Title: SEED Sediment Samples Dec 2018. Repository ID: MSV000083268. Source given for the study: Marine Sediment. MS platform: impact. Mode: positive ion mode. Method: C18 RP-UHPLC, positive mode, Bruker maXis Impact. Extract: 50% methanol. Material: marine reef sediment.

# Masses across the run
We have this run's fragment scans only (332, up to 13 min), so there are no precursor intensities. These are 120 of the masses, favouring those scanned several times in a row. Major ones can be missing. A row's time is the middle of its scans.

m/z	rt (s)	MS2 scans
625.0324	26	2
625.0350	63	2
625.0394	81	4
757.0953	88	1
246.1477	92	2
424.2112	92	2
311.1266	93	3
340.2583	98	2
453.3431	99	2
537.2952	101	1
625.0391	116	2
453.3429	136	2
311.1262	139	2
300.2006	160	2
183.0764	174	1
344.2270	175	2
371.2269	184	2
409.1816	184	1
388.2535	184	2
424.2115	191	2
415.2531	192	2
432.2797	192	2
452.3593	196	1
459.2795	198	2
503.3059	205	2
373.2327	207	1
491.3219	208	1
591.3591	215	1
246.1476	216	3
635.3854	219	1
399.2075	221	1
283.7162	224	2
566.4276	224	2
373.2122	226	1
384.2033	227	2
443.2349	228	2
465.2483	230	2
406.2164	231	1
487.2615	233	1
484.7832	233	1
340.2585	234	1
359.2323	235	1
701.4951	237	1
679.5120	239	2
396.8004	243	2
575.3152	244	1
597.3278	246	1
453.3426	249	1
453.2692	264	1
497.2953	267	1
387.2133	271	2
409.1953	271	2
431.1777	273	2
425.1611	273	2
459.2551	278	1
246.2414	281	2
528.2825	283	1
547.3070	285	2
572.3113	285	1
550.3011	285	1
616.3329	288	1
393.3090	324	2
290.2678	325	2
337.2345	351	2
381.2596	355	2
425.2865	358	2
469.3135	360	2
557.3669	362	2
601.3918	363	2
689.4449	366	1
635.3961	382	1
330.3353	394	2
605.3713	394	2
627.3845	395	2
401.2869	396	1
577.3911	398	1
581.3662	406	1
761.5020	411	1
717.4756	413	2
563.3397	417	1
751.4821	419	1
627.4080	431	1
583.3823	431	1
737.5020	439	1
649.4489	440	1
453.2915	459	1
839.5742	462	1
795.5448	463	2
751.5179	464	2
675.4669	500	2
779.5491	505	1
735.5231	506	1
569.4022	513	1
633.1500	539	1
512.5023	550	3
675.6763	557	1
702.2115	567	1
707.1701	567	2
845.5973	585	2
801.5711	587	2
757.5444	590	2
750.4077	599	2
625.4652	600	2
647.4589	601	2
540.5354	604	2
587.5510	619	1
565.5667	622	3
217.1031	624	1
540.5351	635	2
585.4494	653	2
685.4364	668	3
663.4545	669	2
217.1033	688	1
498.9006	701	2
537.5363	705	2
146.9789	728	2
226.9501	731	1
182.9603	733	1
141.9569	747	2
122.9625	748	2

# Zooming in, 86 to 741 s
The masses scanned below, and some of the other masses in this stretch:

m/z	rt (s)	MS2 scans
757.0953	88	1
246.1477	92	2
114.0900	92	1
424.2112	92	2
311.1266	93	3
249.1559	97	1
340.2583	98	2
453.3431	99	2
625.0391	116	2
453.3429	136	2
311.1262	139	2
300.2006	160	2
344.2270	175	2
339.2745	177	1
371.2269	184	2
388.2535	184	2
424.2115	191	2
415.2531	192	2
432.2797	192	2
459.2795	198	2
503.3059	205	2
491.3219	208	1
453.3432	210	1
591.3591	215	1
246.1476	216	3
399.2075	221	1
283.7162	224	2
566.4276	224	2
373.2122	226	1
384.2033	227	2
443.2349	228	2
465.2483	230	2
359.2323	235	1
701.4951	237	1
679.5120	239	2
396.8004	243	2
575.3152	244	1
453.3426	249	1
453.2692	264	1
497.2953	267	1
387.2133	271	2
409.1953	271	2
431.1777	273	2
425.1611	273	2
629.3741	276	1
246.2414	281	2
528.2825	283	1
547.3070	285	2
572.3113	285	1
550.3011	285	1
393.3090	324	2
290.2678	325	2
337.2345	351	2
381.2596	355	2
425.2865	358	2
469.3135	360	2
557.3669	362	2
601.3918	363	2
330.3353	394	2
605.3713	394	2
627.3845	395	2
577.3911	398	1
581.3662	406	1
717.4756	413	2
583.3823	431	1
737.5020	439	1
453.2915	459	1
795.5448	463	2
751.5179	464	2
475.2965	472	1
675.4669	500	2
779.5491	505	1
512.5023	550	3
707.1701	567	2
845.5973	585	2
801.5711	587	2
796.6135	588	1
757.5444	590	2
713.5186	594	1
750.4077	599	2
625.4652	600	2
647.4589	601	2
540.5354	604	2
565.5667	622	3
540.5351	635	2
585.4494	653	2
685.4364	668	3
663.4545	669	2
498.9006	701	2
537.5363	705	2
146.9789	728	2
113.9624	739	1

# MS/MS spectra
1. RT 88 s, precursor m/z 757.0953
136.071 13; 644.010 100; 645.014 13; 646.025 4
Best formula C29H18F2N8O15 as [M+H]+; not identified further.

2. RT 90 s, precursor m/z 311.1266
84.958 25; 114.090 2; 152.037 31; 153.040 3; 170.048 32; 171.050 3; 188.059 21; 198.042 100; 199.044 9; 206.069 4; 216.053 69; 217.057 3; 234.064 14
Probably not a sample metabolite as such: calcium adduct ion, CaC13H23N2O4+.

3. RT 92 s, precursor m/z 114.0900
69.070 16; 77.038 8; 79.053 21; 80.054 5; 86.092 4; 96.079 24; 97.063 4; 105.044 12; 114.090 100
Mass differences fit NH3 to 97.063, H2O to 96.079, H2O + NH3 to 79.053. Small ions: 69.070 C5H9+.

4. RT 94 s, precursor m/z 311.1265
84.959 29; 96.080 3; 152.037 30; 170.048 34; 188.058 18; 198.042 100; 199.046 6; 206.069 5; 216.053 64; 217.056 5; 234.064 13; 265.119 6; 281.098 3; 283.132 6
Probably not a sample metabolite as such: calcium adduct ion, CaC13H23N2O4+.

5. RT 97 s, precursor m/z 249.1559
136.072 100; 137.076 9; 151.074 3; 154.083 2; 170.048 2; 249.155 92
Formula candidates: C9H21N4O4+ 0.10.

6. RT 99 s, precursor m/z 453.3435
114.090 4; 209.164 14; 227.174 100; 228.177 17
Ion formula probably C24H45N4O4+.
Assigned peaks: 209.164 = C12H21N2O+; 227.174 = C12H23N2O2+

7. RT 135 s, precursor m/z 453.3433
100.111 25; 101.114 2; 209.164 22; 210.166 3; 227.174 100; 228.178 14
The ion is C24H45N4O4+.

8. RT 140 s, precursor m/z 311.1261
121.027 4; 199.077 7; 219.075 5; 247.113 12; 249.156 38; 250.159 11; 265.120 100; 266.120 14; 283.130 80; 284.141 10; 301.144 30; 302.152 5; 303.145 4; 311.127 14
Mass differences fit CO to 283.130, CH2O2 to 265.120.

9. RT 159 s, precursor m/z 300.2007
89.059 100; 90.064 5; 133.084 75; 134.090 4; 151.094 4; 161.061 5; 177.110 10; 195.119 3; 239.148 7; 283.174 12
Likely Hexaethylene glycol, OCCOCCOCCOCCOCCOCCO (C12H26O7, [M+NH4]+). This scan alone may not settle the call.
Assigned peaks: 89.059 = C4H9O2+ from *CCOCCO; 239.148 = C10H23O6+ from *OCCOCCOCCOCCOCCO; 283.174 = C12H27O7+ (loss of NH3)
Ranked candidates for C12H26O7 [M+NH4]+: Hexaethylene glycol, OCCOCCOCCOCCOCCOCCO, p=77%; none of these, p=23%

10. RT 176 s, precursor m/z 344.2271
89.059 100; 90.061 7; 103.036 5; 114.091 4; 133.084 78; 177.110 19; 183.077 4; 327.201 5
Ion formula probably C14H34NO8+. Another ion of the same compound would help confirm this.
Assigned peaks: 89.059 = C4H9O2+; 327.201 = C14H31O8+ (loss of NH3)

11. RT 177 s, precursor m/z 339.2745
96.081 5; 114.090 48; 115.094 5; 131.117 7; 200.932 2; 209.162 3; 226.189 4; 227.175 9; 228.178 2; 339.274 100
Ion formula probably C18H35N4O2+.
Assigned peaks: 96.081 = C6H10N+; 131.117 = C6H15N2O+; 227.175 = C12H23N2O2+; 339.274 = precursor

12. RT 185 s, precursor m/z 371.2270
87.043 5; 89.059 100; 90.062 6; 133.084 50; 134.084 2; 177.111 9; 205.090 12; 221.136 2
Ion formula probably C16H35O9+. Another ion of the same compound would help confirm this.
Assigned peaks: 89.059 = C4H9O2+

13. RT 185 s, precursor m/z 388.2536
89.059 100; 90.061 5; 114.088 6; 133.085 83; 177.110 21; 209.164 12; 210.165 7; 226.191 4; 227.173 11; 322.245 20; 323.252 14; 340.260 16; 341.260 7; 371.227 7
Ion formula probably C16H38NO9+. This scan alone may not settle the call.

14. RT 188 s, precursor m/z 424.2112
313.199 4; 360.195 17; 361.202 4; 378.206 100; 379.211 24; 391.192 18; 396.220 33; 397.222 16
Ion formula probably C25H30NO5+.
Assigned peaks: 360.195 = C24H26NO2+ (loss of CH2O2 + H2O); 378.206 = C24H28NO3+ (loss of CH2O2)

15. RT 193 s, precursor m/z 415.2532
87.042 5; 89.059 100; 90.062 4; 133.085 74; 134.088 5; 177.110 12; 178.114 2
Ion formula probably C18H39O10+. Another ion of the same compound would help confirm this.
Assigned peaks: 89.059 = C4H9O2+

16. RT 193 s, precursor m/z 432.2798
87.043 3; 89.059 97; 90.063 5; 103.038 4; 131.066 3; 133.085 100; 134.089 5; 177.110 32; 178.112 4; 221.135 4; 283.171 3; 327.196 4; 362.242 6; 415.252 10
Ion formula probably C18H42NO10+. This scan alone may not settle the call.

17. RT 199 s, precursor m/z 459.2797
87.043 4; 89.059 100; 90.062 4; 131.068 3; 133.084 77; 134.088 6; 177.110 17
[M+H]+ of C20H42O11; best candidate, uncertain: decaethylene glycol, OCCOCCOCCOCCOCCOCCOCCOCCOCCOCCO. Another ion of the same compound would help confirm this.
Assigned peaks: 89.059 = C4H9O2+

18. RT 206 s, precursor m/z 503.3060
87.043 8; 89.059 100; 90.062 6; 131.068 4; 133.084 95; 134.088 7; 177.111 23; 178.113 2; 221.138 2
Ion formula probably C22H47O12+. Another ion of the same compound would help confirm this.

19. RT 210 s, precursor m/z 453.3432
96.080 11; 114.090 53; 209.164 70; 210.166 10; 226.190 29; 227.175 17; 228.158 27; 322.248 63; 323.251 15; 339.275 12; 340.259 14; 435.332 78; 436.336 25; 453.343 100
The ion is C24H45N4O4+. Class: Lactams.
Assigned peaks: 96.080 = C6H10N+; 226.190 = C12H24N3O+; 227.175 = C12H23N2O2+; 228.158 = C12H22NO3+; 322.248 = C18H32N3O2+; 339.275 = C18H35N4O2+; 340.259 = C18H34N3O3+; 435.332 = C24H43N4O3+ (loss of H2O); 453.343 = precursor

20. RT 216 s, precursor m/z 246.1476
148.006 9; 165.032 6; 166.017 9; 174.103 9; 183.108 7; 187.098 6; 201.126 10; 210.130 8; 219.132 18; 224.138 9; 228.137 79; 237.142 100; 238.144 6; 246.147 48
Mass differences fit H2O to 228.137, CH3NO to 201.126. Small ions: 174.103 C10H12N3+.

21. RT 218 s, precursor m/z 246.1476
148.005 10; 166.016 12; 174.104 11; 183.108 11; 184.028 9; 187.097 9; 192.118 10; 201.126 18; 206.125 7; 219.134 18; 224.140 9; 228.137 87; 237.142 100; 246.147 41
Mass differences fit H2O to 228.137, CH3NO to 201.126.

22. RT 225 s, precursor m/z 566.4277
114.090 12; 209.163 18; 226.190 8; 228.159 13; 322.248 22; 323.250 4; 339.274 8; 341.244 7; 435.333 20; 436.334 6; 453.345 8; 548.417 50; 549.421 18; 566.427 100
Ion C30H56N5O5+, likely [M+H]+ of C30H55N5O5; structure open.
Assigned peaks: 209.163 = C10H19N5+•; 226.190 = C12H24N3O+; 228.159 = C12H22NO3+; 322.248 = C18H32N3O2+; 339.274 = C18H35N4O2+; 341.244 = C18H33N2O4+; 435.333 = C24H43N4O3+; 548.417 = C30H54N5O4+ (loss of H2O); 566.427 = precursor
Ranked candidates for C30H55N5O5 [M+H]+: O=C1CCCCCNC(=O)CCCCCNC(=O)CCCCCNC(=O)CCCCCNC(=O)CCCCCN1, p=45%; none of these, p=55%

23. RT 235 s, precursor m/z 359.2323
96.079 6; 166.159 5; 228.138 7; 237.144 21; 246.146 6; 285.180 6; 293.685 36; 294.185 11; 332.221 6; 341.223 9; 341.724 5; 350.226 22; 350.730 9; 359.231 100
Mass differences fit HCN to 332.221. Small ions: 166.159 C11H20N+.

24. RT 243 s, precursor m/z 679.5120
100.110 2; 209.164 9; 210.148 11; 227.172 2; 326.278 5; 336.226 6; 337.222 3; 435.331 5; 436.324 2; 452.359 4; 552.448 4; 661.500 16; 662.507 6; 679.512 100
[M+H]+ of C36H66N6O6; best candidate, uncertain: O=C1CCCCC(=O)NCCCCCCNC(=O)CCCCC(=O)NCCCCCCNC(=O)CCCCC(=O)NCCCCCCN1.
Assigned peaks: 209.164 = C12H21N2O+; 210.148 = C12H20NO2+; 337.222 = C17H29N4O3+; 435.331 = C24H43N4O3+; 452.359 = C24H46N5O3+; 552.448 = C30H58N5O4+; 661.500 = C36H65N6O5+ (loss of H2O); 662.507 = C36H66N6O5+•; 679.512 = precursor
Ranked candidates for C36H66N6O6 [M+H]+: O=C1CCCCC(=O)NCCCCCCNC(=O)CCCCC(=O)NCCCCCCNC(=O)CCCCC(=O)NCCCCCCN1, p=60%; none of these, p=40%

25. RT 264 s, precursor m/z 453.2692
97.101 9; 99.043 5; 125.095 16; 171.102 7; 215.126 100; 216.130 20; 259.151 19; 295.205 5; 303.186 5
Ion formula probably C21H41O10+. This scan alone may not settle the call.

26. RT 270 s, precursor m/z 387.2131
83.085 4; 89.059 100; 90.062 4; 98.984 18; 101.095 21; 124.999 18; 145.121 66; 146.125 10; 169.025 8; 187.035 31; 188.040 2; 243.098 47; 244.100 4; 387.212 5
Ion formula probably C16H36O8P+. Another ion of the same compound would help confirm this.

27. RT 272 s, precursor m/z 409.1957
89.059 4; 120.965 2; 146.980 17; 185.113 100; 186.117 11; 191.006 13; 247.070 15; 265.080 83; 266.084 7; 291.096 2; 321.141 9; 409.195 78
The ion is C16H35NaO8P+. Another ion of the same compound would help confirm this.

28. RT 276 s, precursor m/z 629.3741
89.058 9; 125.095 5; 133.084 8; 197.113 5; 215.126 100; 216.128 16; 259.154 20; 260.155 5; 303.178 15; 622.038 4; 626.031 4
Ion formula probably C29H57O14+. Another ion of the same compound would help confirm this.

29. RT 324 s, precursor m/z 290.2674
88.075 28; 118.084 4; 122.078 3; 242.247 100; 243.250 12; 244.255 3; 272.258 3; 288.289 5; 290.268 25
Ion C16H36NO3+, likely [M+H]+ of C16H35NO3; structure open. Class: Organonitrogen compounds.
Assigned peaks: 88.075 = C4H10NO+; 242.247 = C15H32NO+ (loss of CH4O2); 290.268 = precursor
Ranked candidates for C16H35NO3 [M+H]+: N,N-bis(2-hydroxyethyl)dodecan-1-amine oxide, CCCCCCCCCCCC[N+]([O-])(CCO)CCO, p=46%; none of these, p=54%

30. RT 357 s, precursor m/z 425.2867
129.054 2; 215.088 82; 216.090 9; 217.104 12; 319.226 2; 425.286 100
Ion C22H42NaO6+, likely [M+Na]+ of C22H42O6; structure open.
Assigned peaks: 215.088 = C8H16NaO5+; 217.104 = C8H18NaO5+; 425.286 = precursor

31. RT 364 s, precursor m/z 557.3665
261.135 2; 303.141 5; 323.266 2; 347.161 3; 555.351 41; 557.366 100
No confident match or formula.

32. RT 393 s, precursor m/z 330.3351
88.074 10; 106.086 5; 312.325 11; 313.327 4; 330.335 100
The ion is C20H44NO2+.
Assigned peaks: 312.325 = C20H42NO+ (loss of H2O); 330.335 = precursor

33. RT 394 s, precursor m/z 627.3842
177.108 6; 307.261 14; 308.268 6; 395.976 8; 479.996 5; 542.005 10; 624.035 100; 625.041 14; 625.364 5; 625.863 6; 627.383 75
Ion formula probably C33H51N6O6+. This scan alone may not settle the call.

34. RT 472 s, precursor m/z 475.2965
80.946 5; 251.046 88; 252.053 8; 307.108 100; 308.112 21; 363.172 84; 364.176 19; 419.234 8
Ion C28H44O4P+, likely [M+H]+ of C28H43O4P; structure open. Class: Organic phosphoric acids and derivatives.
Assigned peaks: 251.046 = C12H12O4P+; 307.108 = C16H20O4P+; 363.172 = C20H28O4P+; 419.234 = C24H36O4P+ (loss of C4H8)

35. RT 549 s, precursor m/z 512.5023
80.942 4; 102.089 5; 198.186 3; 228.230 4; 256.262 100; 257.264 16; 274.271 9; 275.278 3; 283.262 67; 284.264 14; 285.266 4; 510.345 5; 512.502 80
The ion is C32H66NO3+.
Assigned peaks: 256.262 = C16H34NO+; 283.262 = C18H35O2+; 512.502 = precursor

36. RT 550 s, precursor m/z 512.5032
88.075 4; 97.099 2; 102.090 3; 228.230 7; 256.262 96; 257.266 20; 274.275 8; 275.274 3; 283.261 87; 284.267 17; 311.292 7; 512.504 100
The ion is C32H66NO3+. This scan alone may not settle the call.

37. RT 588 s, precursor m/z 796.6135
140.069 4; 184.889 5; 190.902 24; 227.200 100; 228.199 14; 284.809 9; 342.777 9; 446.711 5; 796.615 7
Likely CCCCCCCCCCCC(=O)OCCOCCOCCOCCOCCOCCOCCOCCOCCOC(=O)CCCCCCCCCCC or a close isomer (C42H82O12, [M+NH4]+). This scan alone may not settle the call.
Assigned peaks: 227.200 = C14H27O2+; 796.615 = precursor

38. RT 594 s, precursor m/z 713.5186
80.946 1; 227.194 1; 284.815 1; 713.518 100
The ion is C38H74NaO10+. Another ion of the same compound would help confirm this.

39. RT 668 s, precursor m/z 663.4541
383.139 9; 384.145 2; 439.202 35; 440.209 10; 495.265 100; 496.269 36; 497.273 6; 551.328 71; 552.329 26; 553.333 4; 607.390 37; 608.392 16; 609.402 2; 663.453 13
Putatively Tris(2,4-di-tert-butylphenyl)phosphate (C42H63O4P, [M+H]+): CC(C)(C)c1ccc(OP(=O)(Oc2ccc(C(C)(C)C)cc2C(C)(C)C)Oc2ccc(C(C)(C)C)cc2C(C)(C)C)c(C(C)(C)C)c1.
Assigned peaks: 383.139 = C22H24O4P+; 439.202 = C26H32O4P+; 440.209 = C26H33O4P+•; 495.265 = C30H40O4P+; 551.328 = C34H48O4P+; 607.390 = C38H56O4P+ (loss of C4H8); 663.453 = precursor

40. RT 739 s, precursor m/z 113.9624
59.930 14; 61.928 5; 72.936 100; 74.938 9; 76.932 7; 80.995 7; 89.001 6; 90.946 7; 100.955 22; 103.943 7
Reads as inorganic or metal-containing ion.

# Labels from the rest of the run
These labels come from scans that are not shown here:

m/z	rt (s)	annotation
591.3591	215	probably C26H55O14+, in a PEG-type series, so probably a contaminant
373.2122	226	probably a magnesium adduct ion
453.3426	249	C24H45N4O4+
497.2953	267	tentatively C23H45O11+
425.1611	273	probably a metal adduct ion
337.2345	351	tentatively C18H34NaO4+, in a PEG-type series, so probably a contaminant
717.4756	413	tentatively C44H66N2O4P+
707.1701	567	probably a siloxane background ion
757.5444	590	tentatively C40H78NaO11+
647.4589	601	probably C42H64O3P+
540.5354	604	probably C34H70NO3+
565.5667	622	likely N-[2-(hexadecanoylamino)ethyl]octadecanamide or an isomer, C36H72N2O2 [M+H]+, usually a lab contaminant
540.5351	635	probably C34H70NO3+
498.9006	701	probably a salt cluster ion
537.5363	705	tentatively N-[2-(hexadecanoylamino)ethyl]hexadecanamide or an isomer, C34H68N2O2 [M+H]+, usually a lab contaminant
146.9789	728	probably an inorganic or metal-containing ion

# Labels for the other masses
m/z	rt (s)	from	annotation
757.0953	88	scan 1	probably C29H18F2N8O15 [M+H]+
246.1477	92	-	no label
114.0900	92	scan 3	no label
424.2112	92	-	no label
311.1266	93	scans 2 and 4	probably a calcium adduct ion
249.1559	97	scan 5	no label
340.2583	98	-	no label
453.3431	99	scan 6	tentatively C24H45N4O4+
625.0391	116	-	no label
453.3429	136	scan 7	probably C24H45N4O4+
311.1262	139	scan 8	no label
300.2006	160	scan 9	likely Hexaethylene glycol, C12H26O7 [M+NH4]+, usually a lab contaminant
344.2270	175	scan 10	tentatively C14H34NO8+
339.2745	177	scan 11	tentatively C18H35N4O2+
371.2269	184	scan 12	tentatively C16H35O9+, in a PEG-type series, so probably a contaminant
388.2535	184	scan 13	tentatively C16H38NO9+
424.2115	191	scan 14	tentatively C25H30NO5+
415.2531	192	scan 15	tentatively C18H39O10+, in a PEG-type series, so probably a contaminant
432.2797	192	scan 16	tentatively C18H42NO10+
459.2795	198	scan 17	tentatively decaethylene glycol, C20H42O11 [M+H]+, usually a lab contaminant
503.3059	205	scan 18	tentatively C22H47O12+, in a PEG-type series, so probably a contaminant
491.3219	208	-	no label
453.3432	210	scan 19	C24H45N4O4+
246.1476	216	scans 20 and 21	no label
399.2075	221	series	likely an ethoxylated polymer, one of a series with steps of C2H4O
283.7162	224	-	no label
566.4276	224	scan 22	probably C30H55N5O5 [M+H]+
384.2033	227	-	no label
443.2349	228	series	likely an ethoxylated polymer, one of a series with steps of C2H4O
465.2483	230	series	likely an ethoxylated polymer, one of a series with steps of C2H4O
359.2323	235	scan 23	no label
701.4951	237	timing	probably [M+Na]+ of the molecule that gives 679.5120 (C36H66N6O6), usually a lab contaminant
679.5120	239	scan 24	tentatively O=C1CCCCC(=O)NCCCCCCNC(=O)CCCCC(=O)NCCCCCCNC(=O)CCCCC(=O)NCCCCCCN1, C36H66N6O6 [M+H]+, usually a lab contaminant
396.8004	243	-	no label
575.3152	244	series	likely an ethoxylated polymer, one of a series with steps of C2H4O
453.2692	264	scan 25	tentatively C21H41O10+
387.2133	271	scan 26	tentatively C16H36O8P+
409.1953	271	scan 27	probably C16H35NaO8P+
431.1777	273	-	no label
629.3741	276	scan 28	tentatively C29H57O14+
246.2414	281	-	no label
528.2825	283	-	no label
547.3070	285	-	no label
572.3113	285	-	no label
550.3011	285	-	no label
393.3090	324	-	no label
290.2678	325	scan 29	probably C16H35NO3 [M+H]+
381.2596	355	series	likely an ethoxylated polymer, one of a series with steps of C2H4O
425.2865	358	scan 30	probably C22H42O6 [M+Na]+, in a PEG-type series, so probably a contaminant
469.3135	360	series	likely an ethoxylated polymer, one of a series with steps of C2H4O
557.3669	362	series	likely an ethoxylated polymer, one of a series with steps of C2H4O
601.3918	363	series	likely an ethoxylated polymer, one of a series with steps of C2H4O
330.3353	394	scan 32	C20H44NO2+
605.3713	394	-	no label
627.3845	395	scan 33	tentatively C33H51N6O6+
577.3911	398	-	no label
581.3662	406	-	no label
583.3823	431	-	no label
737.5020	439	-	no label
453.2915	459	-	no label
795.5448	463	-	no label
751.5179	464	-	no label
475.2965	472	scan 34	probably C28H43O4P [M+H]+
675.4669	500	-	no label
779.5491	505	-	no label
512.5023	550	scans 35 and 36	C32H66NO3+
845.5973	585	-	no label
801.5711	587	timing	probably [M+Na]+ of the molecule that gives 796.6135 (C42H82O12), usually a lab contaminant
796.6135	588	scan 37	likely CCCCCCCCCCCC(=O)OCCOCCOCCOCCOCCOCCOCCOCCOCCOC(=O)CCCCCCCCCCC or an isomer, C42H82O12 [M+NH4]+, usually a lab contaminant
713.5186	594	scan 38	probably C38H74NaO10+
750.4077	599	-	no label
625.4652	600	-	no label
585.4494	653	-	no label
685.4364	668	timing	probably [M+Na]+ of the molecule that gives 663.4545 (putatively Tris(2,4-di-tert-butylphenyl)phosphate), usually a lab contaminant
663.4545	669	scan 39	putatively Tris(2,4-di-tert-butylphenyl)phosphate, C42H63O4P [M+H]+, usually a lab contaminant
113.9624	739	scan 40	probably an inorganic or metal-containing ion

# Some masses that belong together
- At 239 s, 2 masses probably come from one molecule, tentatively O=C1CCCCC(=O)NCCCCCCNC(=O)CCCCC(=O)NCCCCCCNC(=O)CCCCC(=O)NCCCCCCN1 (C36H66N6O6), usually a lab contaminant: 679.5120 [M+H]+ and 701.4951 [M+Na]+.
- At 588 s, 2 masses probably come from one molecule, likely CCCCCCCCCCCC(=O)OCCOCCOCCOCCOCCOCCOCCOCCOCCOC(=O)CCCCCCCCCCC or an isomer (C42H82O12), usually a lab contaminant: 796.6135 [M+NH4]+ and 801.5711 [M+Na]+.
- At 669 s, 2 masses probably come from one molecule, putatively Tris(2,4-di-tert-butylphenyl)phosphate (C42H63O4P), usually a lab contaminant: 663.4545 [M+H]+ and 685.4364 [M+Na]+.